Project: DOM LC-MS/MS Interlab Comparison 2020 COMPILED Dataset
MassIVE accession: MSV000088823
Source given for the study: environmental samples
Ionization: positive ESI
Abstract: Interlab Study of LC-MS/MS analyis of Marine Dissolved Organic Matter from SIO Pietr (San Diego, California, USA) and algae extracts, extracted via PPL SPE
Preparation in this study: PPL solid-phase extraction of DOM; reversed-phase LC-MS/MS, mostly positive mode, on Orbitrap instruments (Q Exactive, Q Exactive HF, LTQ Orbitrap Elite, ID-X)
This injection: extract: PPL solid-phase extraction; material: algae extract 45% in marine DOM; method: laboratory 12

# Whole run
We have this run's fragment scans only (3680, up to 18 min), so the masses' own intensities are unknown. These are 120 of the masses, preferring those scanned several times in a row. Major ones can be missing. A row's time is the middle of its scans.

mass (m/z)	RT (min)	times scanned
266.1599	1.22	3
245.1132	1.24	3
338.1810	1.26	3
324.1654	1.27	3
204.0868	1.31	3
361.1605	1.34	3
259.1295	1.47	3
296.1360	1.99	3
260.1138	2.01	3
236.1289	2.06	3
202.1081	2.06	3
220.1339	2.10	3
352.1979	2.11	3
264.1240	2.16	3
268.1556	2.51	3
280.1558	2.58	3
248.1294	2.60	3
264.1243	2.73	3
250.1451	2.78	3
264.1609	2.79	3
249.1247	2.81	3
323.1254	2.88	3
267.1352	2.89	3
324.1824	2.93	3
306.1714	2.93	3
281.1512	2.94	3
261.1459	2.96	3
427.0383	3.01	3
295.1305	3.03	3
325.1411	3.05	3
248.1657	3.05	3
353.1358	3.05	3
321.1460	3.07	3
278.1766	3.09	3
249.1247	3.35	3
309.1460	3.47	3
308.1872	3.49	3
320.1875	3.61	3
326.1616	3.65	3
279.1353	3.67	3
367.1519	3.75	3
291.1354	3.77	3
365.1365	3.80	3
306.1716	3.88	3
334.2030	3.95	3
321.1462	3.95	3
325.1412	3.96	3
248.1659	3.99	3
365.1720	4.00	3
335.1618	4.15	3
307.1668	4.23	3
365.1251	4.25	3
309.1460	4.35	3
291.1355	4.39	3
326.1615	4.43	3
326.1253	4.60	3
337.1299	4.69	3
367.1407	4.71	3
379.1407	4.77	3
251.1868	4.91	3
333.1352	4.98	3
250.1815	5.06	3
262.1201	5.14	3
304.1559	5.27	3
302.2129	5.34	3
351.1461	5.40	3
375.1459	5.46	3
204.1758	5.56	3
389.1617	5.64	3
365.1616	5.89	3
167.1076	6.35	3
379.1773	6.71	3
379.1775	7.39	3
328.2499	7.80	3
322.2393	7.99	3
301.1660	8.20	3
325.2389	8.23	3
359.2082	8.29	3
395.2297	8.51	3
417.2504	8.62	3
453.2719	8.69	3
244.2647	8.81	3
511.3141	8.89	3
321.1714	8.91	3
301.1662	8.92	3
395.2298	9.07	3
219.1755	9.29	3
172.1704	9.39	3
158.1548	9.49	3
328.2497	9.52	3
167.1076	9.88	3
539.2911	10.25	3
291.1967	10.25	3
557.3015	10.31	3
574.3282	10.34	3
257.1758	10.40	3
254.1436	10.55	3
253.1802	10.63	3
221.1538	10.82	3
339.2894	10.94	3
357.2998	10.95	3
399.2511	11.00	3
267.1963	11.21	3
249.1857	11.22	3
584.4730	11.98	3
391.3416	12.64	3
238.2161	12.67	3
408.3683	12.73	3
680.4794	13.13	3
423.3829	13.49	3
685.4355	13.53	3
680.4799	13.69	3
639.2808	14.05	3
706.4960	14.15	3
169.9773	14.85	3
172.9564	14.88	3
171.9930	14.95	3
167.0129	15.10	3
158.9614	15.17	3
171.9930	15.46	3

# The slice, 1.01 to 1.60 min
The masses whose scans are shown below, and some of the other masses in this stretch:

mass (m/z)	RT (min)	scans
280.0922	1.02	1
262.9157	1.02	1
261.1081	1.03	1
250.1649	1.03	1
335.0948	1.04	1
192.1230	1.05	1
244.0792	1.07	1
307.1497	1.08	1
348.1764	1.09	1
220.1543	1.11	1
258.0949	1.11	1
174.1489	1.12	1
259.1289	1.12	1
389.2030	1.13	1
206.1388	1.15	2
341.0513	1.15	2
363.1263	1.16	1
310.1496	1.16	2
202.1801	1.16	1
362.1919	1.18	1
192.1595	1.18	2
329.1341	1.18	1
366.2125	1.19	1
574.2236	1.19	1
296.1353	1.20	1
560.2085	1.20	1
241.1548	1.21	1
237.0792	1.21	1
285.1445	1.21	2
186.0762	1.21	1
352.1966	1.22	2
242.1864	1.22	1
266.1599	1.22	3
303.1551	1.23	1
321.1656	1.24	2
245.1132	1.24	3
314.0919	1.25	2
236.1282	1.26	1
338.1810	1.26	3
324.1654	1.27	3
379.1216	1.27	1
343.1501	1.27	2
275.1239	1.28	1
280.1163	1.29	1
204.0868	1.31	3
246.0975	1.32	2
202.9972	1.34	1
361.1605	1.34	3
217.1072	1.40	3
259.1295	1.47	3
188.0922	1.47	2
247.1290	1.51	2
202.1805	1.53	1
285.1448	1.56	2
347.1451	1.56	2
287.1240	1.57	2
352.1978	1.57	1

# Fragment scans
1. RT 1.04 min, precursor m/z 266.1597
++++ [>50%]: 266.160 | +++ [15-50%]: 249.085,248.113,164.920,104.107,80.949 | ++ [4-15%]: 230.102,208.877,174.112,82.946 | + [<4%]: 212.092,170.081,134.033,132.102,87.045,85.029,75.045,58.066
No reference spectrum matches. No formula scored well. Mass differences fit C6H10O5 to 104.107. Small ions: 104.107 C5H14NO+, 87.045 C4H7O2+, 75.045 C3H7O2+, 58.066 C3H8N+. Commonly read as 104.107 (choline), though other structures fit.

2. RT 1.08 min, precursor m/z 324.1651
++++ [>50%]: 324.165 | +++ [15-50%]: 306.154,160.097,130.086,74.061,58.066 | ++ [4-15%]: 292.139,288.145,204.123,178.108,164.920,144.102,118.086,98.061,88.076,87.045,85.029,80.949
Likely formula C13H25NO8 ([M+H]+, ion C13H26NO8+). Confidence 0.84.
Assigned peaks:
m/z 324.165 C13H26NO8+ (precursor)
m/z 292.139 C12H22NO7+
m/z 288.145 C13H22NO6+
m/z 178.108 C7H16NO4+
m/z 160.097 C7H14NO3+
m/z 144.102 C7H14NO2+
m/z 130.086 C6H12NO2+
m/z 118.086 C5H12NO2+
m/z 98.061 C5H8NO+
m/z 88.076 C4H10NO+
m/z 87.045 C4H7O2+
m/z 85.029 C4H5O2+
m/z 74.061 C3H8NO+
m/z 58.066 C3H8N+

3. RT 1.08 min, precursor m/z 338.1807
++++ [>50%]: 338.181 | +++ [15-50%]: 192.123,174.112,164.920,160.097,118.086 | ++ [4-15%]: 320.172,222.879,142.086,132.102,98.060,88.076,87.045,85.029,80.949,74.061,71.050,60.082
Ion formula C14H28NO8+; adduct and structure open. Confidence 0.95.
Assigned peaks:
m/z 338.181 C14H28NO8+ (precursor)
m/z 320.172 C14H26NO7+
m/z 142.086 C7H12NO2+
m/z 132.102 C6H14NO2+
m/z 118.086 C5H12NO2+
m/z 98.060 C5H8NO+
m/z 88.076 C4H10NO+
m/z 87.045 C4H7O2+
m/z 85.029 C4H5O2+
m/z 74.061 C3H8NO+
m/z 71.050 C4H7O+
m/z 60.082 C3H10N+

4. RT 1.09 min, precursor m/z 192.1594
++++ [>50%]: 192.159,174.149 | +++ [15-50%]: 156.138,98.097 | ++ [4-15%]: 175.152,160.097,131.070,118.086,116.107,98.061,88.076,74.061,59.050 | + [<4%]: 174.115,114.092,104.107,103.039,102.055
[M+H]+ of C9H21NO3, probably Triisopropanolamine, CC(O)CN(CC(C)O)CC(C)O.

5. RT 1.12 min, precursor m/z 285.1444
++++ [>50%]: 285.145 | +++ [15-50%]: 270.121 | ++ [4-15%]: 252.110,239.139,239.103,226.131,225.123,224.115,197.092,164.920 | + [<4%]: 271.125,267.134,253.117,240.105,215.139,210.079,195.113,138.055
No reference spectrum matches. No formula scored well. Mass differences fit CH2O2 to 239.139, C2H6O to 239.103, C2H4O2 to 225.123.

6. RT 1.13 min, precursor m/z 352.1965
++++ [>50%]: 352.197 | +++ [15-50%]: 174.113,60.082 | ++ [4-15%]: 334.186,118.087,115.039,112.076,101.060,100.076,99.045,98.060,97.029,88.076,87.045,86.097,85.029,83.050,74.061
Likely formula C15H29NO8 ([M+H]+, ion C15H30NO8+). A better scan would help confirm this. Confidence 0.89.
Assigned peaks:
m/z 352.197 C15H30NO8+ (precursor)
m/z 334.186 C15H28NO7+
m/z 174.113 C8H16NO3+
m/z 118.087 C5H12NO2+
m/z 115.039 C5H7O3+
m/z 112.076 C6H10NO+
m/z 101.060 C5H9O2+
m/z 100.076 C5H10NO+
m/z 99.045 C5H7O2+
m/z 98.060 C5H8NO+
m/z 97.029 C5H5O2+
m/z 88.076 C4H10NO+
m/z 87.045 C4H7O2+
m/z 86.097 C5H12N+
m/z 85.029 C4H5O2+
m/z 83.050 C5H7O+
m/z 74.061 C3H8NO+
m/z 60.082 C3H10N+

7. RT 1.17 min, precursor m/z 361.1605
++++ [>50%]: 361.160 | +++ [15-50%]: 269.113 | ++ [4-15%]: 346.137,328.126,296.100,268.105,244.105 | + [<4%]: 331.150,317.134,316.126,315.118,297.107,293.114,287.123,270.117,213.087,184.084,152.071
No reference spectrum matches. Ranked ion formulas (unconfirmed): C19H25N2O3S+ 0.15. Mass differences fit C2H6O to 315.118.

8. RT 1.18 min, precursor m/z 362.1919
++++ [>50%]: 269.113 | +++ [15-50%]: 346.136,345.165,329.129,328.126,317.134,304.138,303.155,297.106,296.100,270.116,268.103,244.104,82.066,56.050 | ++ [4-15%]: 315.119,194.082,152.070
Probably not a sample metabolite as such: calcium adduct ion, CaC15H34N2O3S+. Confidence 0.67.

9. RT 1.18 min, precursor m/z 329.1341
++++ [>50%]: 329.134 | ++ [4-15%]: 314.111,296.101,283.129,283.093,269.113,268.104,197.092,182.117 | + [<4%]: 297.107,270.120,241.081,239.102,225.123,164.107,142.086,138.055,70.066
Tentatively CC=C(NC1=C(OC)C(=NCC(=O)O)CC(O)(CO)C1)C(=O)O (C14H20N2O7, [M+H]+). Confidence 0.54. Likely class: Carboxylic acids and derivatives.
Candidates for C14H20N2O7 [M+H]+, with the chance of each:
CC=C(NC1=C(OC)C(=NCC(=O)O)CC(O)(CO)C1)C(=O)O (0.54)
COC1=C(NCC(=O)O)CC(=CO)C=C1NC(C(=O)O)C(C)O (0.09)
other (0.37)
Assigned peaks:
m/z 329.134 C14H21N2O7+ (precursor)
m/z 296.101 C13H16N2O6+•
m/z 283.129 C13H19N2O5+
m/z 283.093 C12H15N2O6+
m/z 197.092 C9H13N2O3+
m/z 164.107 C10H14NO+
m/z 142.086 C7H12NO2+
m/z 70.066 C4H8N+

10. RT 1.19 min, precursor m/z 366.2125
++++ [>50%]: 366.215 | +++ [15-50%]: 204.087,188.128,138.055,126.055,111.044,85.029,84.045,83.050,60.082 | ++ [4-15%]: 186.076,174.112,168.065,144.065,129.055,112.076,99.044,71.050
Likely formula C16H31NO8 ([M+H]+, ion C16H32NO8+). Confidence 0.70.
Assigned peaks:
m/z 366.215 C16H32NO8+ (precursor)
m/z 204.087 C8H14NO5+
m/z 144.065 C6H10NO3+
m/z 138.055 C7H8NO2+
m/z 129.055 C6H9O3+
m/z 126.055 C6H8NO2+
m/z 112.076 C6H10NO+
m/z 111.044 C6H7O2+
m/z 99.044 C5H7O2+
m/z 85.029 C4H5O2+
m/z 84.045 C4H6NO+
m/z 83.050 C5H7O+
m/z 71.050 C4H7O+
m/z 60.082 C3H10N+

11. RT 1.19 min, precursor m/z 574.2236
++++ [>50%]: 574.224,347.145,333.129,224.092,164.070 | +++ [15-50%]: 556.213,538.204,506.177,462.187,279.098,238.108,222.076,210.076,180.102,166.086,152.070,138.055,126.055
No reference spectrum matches. No formula scored well. Mass differences fit H2O to 556.213, 2 H2O to 538.204.

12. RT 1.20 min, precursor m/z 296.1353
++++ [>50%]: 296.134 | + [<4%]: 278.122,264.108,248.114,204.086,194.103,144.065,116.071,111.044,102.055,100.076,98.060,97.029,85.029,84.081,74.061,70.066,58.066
Likely formula C11H21NO8 ([M+H]+, ion C11H22NO8+). A better scan would help confirm this. Confidence 0.76.
Assigned peaks:
m/z 296.134 C11H22NO8+ (precursor)
m/z 264.108 C10H18NO7+
m/z 248.114 C10H18NO6+
m/z 194.103 C7H16NO5+
m/z 116.071 C5H10NO2+
m/z 111.044 C6H7O2+
m/z 102.055 C4H8NO2+
m/z 100.076 C5H10NO+
m/z 98.060 C5H8NO+
m/z 97.029 C5H5O2+
m/z 85.029 C4H5O2+
m/z 84.081 C5H10N+
m/z 74.061 C3H8NO+
m/z 70.066 C4H8N+
m/z 58.066 C3H8N+

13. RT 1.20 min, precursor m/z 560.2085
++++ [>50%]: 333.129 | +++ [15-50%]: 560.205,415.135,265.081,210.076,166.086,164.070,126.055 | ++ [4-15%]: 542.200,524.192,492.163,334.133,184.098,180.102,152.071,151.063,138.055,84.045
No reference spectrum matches. No formula scored well. Mass differences fit H2O to 542.200. Small ions: 84.045 C4H6NO+.

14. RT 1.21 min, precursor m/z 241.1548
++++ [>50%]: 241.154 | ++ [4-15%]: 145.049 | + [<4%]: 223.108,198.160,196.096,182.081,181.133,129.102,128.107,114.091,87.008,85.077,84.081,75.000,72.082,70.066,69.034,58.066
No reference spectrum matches. No formula scored well. Mass differences fit C2H7N to 196.096, C3H9N to 182.081, C2H4O2 to 181.133. Small ions: 87.008 C3H3O3+, 85.077 C4H9N2+, 84.081 C5H10N+, 72.082 C4H10N+, 70.066 C4H8N+, 69.034 C4H5O+, 58.066 C3H8N+. Commonly read as 84.081 (lysine or pipecolate immonium), 70.066 (proline immonium), though other structures fit.

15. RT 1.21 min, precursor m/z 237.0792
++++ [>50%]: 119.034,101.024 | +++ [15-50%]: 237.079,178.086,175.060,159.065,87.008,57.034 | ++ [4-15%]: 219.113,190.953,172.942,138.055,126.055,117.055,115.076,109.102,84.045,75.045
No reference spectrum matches. No formula scored well. Small ions: 101.024 C4H5O3+, 87.008 C3H3O3+, 84.045 C4H6NO+, 75.045 C3H7O2+, 57.034 C3H5O+.

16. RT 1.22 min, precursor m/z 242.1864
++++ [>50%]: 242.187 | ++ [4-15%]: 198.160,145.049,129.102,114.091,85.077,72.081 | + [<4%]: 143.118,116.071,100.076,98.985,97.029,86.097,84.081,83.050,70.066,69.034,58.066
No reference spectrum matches. No formula scored well. Small ions: 116.071 C5H10NO2+, 86.097 C5H12N+, 85.077 C4H9N2+, 84.081 C5H10N+, 83.050 C5H7O+, 72.081 C4H10N+, 70.066 C4H8N+, 69.034 C4H5O+, 58.066 C3H8N+. Commonly read as 86.097 (leucine or isoleucine immonium), 84.081 (lysine or pipecolate immonium), 70.066 (proline immonium), though other structures fit.

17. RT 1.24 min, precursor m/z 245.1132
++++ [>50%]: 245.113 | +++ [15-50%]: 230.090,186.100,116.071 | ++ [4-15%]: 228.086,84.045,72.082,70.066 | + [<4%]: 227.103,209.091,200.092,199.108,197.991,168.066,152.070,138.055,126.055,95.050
Ion formula C10H17N2O5+; adduct and structure open. Confidence 1.00.
Assigned peaks:
m/z 245.113 C10H17N2O5+ (precursor)
m/z 227.103 C10H15N2O4+
m/z 200.092 C9H14NO4+
m/z 199.108 C9H15N2O3+
m/z 168.066 C8H10NO3+
m/z 138.055 C7H8NO2+
m/z 126.055 C6H8NO2+
m/z 116.071 C5H10NO2+
m/z 95.050 C6H7O+
m/z 84.045 C4H6NO+
m/z 72.082 C4H10N+
m/z 70.066 C4H8N+

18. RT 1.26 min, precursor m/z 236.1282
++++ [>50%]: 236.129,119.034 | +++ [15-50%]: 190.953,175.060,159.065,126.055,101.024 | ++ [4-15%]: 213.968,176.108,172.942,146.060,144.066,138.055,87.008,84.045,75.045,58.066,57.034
Tentative composition C13H18NO3+.

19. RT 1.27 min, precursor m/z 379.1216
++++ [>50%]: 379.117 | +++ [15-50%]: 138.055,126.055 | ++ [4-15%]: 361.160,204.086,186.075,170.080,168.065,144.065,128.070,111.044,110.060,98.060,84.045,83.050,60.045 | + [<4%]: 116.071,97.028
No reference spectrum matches. No formula scored well. Small ions: 116.071 C5H10NO2+, 84.045 C4H6NO+, 60.045 C2H6NO+. Commonly read as 84.045 (glutamate or glutamine fragment), though other structures fit.

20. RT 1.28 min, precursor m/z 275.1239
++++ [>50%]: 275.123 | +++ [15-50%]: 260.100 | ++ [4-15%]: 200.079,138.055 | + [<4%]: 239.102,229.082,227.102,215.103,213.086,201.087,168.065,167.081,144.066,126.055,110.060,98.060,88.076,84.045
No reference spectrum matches. No formula scored well. Mass differences fit 2 H2O to 239.102, C2H6O to 229.082, C2H4O2 to 215.103. Small ions: 144.066 C6H10NO3+, 88.076 C4H10NO+, 84.045 C4H6NO+.

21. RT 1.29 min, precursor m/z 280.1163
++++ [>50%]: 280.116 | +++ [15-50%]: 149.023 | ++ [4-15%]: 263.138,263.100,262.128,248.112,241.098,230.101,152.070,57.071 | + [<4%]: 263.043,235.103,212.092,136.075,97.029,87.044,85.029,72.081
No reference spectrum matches. No formula scored well. Small ions: 87.044 C4H7O2+, 85.029 C4H5O2+, 72.081 C4H10N+, 57.071 C4H9+.

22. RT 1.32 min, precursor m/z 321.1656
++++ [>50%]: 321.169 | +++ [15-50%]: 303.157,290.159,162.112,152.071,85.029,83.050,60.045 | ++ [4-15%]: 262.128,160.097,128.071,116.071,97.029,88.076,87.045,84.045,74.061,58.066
Likely formula C13H24N2O7 ([M+H]+, ion C13H25N2O7+). A better scan would help confirm this. Confidence 0.75.
Assigned peaks:
m/z 321.169 C13H25N2O7+ (precursor)
m/z 303.157 C13H23N2O6+
m/z 160.097 C7H14NO3+
m/z 152.071 C8H10NO2+
m/z 128.071 C6H10NO2+
m/z 116.071 C5H10NO2+
m/z 97.029 C5H5O2+
m/z 88.076 C4H10NO+
m/z 87.045 C4H7O2+
m/z 85.029 C4H5O2+
m/z 84.045 C4H6NO+
m/z 83.050 C5H7O+
m/z 74.061 C3H8NO+
m/z 60.045 C2H6NO+
m/z 58.066 C3H8N+

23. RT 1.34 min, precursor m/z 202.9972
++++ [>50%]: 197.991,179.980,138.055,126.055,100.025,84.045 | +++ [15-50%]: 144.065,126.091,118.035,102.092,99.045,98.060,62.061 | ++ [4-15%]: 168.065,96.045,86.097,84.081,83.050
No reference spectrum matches. No formula scored well.

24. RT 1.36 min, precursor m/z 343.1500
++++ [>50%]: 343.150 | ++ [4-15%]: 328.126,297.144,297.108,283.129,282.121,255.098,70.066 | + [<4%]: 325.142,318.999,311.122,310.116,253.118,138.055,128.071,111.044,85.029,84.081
Elutes with scan 22, and together they fit one molecule, C13H24N2O7, as [M+H]+ there and [M+Na]+ here. So this ion is probably C13H24N2NaO7+.
Assigned peaks:
m/z 343.150 C13H24N2NaO7+ (precursor)
m/z 311.122 C12H20N2NaO6+
m/z 297.144 C12H22N2NaO5+
m/z 297.108 C11H18N2NaO6+
m/z 283.129 C11H20N2NaO5+
m/z 253.118 C10H18N2NaO4+
m/z 138.055 C7H8NO2+
m/z 128.071 C6H10NO2+
m/z 111.044 C6H7O2+
m/z 85.029 C4H5O2+
m/z 84.081 C5H10N+
m/z 70.066 C4H8N+

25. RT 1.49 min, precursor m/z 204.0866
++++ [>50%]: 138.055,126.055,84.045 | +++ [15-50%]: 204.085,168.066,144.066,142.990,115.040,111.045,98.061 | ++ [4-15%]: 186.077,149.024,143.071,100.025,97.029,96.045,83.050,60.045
[M+H-H2O]+ of C8H15NO6; probably N-acetylglucosamine, CC(=O)NC1C(O)OC(CO)C(O)C1O or a near isomer. Confidence 0.74.
Candidates for C8H15NO6 [M+H-H2O]+, with the chance of each:
N-acetylglucosamine, CC(=O)NC1C(O)OC(CO)C(O)C1O (0.43)
N-Acetyl-D-Mannosamine, CC(=O)NC(C=O)C(O)C(O)C(O)CO (0.05)
other (0.52)
Assigned peaks:
m/z 186.077 C8H12NO4+
m/z 168.066 C8H10NO3+
m/z 144.066 C6H10NO3+
m/z 143.071 C7H11O3+
m/z 138.055 C7H8NO2+
m/z 126.055 C6H8NO2+
m/z 115.040 C5H7O3+
m/z 111.045 C6H7O2+
m/z 98.061 C5H8NO+
m/z 97.029 C5H5O2+
m/z 96.045 C5H6NO+
m/z 84.045 C4H6NO+
m/z 83.050 C5H7O+
m/z 60.045 C2H6NO+

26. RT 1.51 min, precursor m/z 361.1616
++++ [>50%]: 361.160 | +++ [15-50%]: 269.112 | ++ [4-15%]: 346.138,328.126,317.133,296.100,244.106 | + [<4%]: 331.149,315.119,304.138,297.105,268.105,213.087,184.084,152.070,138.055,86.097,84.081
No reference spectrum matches. No formula scored well. Mass differences fit C2H6O to 315.119. Small ions: 86.097 C5H12N+, 84.081 C5H10N+. Commonly read as 86.097 (leucine or isoleucine immonium), 84.081 (lysine or pipecolate immonium), though other structures fit.

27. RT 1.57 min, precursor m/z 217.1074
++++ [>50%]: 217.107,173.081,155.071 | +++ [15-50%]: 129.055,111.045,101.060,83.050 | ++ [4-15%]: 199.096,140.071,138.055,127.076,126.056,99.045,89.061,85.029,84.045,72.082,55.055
[M+H]+ of C10H16O5; a weak lead is Lactone G (AA-DEG), O=C1CCCCC(=O)OCCOCCO1 or something close to it. Confidence 0.60.
Candidates for C10H16O5 [M+H]+, with the chance of each:
Lactone G (AA-DEG), O=C1CCCCC(=O)OCCOCCO1 (0.40)
other (0.60)
Assigned peaks:
m/z 217.107 C10H17O5+ (precursor)
m/z 173.081 C8H13O4+
m/z 155.071 C8H11O3+
m/z 129.055 C6H9O3+
m/z 127.076 C7H11O2+
m/z 111.045 C6H7O2+
m/z 101.060 C5H9O2+
m/z 99.045 C5H7O2+
m/z 89.061 C4H9O2+
m/z 85.029 C4H5O2+
m/z 83.050 C5H7O+
m/z 55.055 C4H7+

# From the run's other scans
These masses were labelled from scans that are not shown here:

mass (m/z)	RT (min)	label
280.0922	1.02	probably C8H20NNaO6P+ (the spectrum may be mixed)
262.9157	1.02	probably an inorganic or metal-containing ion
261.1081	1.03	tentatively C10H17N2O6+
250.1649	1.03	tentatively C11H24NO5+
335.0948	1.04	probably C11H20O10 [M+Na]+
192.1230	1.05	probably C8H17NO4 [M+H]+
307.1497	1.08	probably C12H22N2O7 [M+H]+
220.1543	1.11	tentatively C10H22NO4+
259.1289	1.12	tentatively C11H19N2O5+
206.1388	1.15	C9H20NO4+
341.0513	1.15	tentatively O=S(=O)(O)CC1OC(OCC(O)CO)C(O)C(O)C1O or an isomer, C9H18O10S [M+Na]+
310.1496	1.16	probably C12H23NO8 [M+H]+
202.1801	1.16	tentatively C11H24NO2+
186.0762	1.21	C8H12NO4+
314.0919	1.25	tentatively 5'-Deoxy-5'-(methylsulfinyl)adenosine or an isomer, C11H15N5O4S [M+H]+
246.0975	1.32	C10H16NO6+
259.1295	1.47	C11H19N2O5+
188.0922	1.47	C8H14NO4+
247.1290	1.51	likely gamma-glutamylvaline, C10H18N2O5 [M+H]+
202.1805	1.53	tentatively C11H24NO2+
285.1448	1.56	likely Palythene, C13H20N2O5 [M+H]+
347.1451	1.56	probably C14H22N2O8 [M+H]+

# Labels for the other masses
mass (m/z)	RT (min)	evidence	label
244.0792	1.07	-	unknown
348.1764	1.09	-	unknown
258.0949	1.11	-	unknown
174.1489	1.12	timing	probably [M+H-H2O]+ of the molecule that gives 192.1595 (likely Triisopropanolamine), usually a lab contaminant
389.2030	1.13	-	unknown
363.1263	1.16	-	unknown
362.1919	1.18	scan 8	probably a calcium adduct ion
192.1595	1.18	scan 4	likely Triisopropanolamine, C9H21NO3 [M+H]+, usually a lab contaminant
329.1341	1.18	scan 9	tentatively CC=C(NC1=C(OC)C(=NCC(=O)O)CC(O)(CO)C1)C(=O)O, C14H20N2O7 [M+H]+
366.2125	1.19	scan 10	probably C16H31NO8 [M+H]+
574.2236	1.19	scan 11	unknown
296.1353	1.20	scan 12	probably C11H21NO8 [M+H]+
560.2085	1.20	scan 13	unknown
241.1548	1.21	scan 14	unknown
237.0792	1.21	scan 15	unknown
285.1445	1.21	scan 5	unknown
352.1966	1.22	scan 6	probably C15H29NO8 [M+H]+
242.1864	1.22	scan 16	unknown
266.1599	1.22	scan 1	unknown
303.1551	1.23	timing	probably [M+H-H2O]+ of the molecule that gives 321.1656 (C13H24N2O7)
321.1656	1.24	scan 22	probably C13H24N2O7 [M+H]+
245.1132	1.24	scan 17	C10H17N2O5+
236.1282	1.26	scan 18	tentatively C13H18NO3+
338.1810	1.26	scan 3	C14H28NO8+
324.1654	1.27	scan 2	probably C13H25NO8 [M+H]+
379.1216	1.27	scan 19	unknown
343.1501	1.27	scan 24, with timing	probably [M+Na]+ of the molecule that gives 321.1656 (C13H24N2O7)
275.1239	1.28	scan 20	unknown
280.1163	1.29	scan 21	unknown
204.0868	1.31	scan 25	likely N-acetylglucosamine or an isomer, C8H15NO6 [M+H-H2O]+
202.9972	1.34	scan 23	unknown
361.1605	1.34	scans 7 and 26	unknown
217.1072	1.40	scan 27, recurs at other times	tentatively Lactone G (AA-DEG) or an isomer, C10H16O5 [M+H]+, usually a lab contaminant (perhaps background, or a peak's tail)
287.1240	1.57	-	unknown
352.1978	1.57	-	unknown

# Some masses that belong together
- At 1.18 min, 2 masses probably come from one molecule, likely Triisopropanolamine (C9H21NO3), usually a lab contaminant: 192.1595 [M+H]+ and 174.1489 [M+H-H2O]+.
- At 1.24 min, 3 masses probably come from one molecule, C13H24N2O7: 321.1656 [M+H]+, 343.1501 [M+Na]+ and 303.1551 [M+H-H2O]+.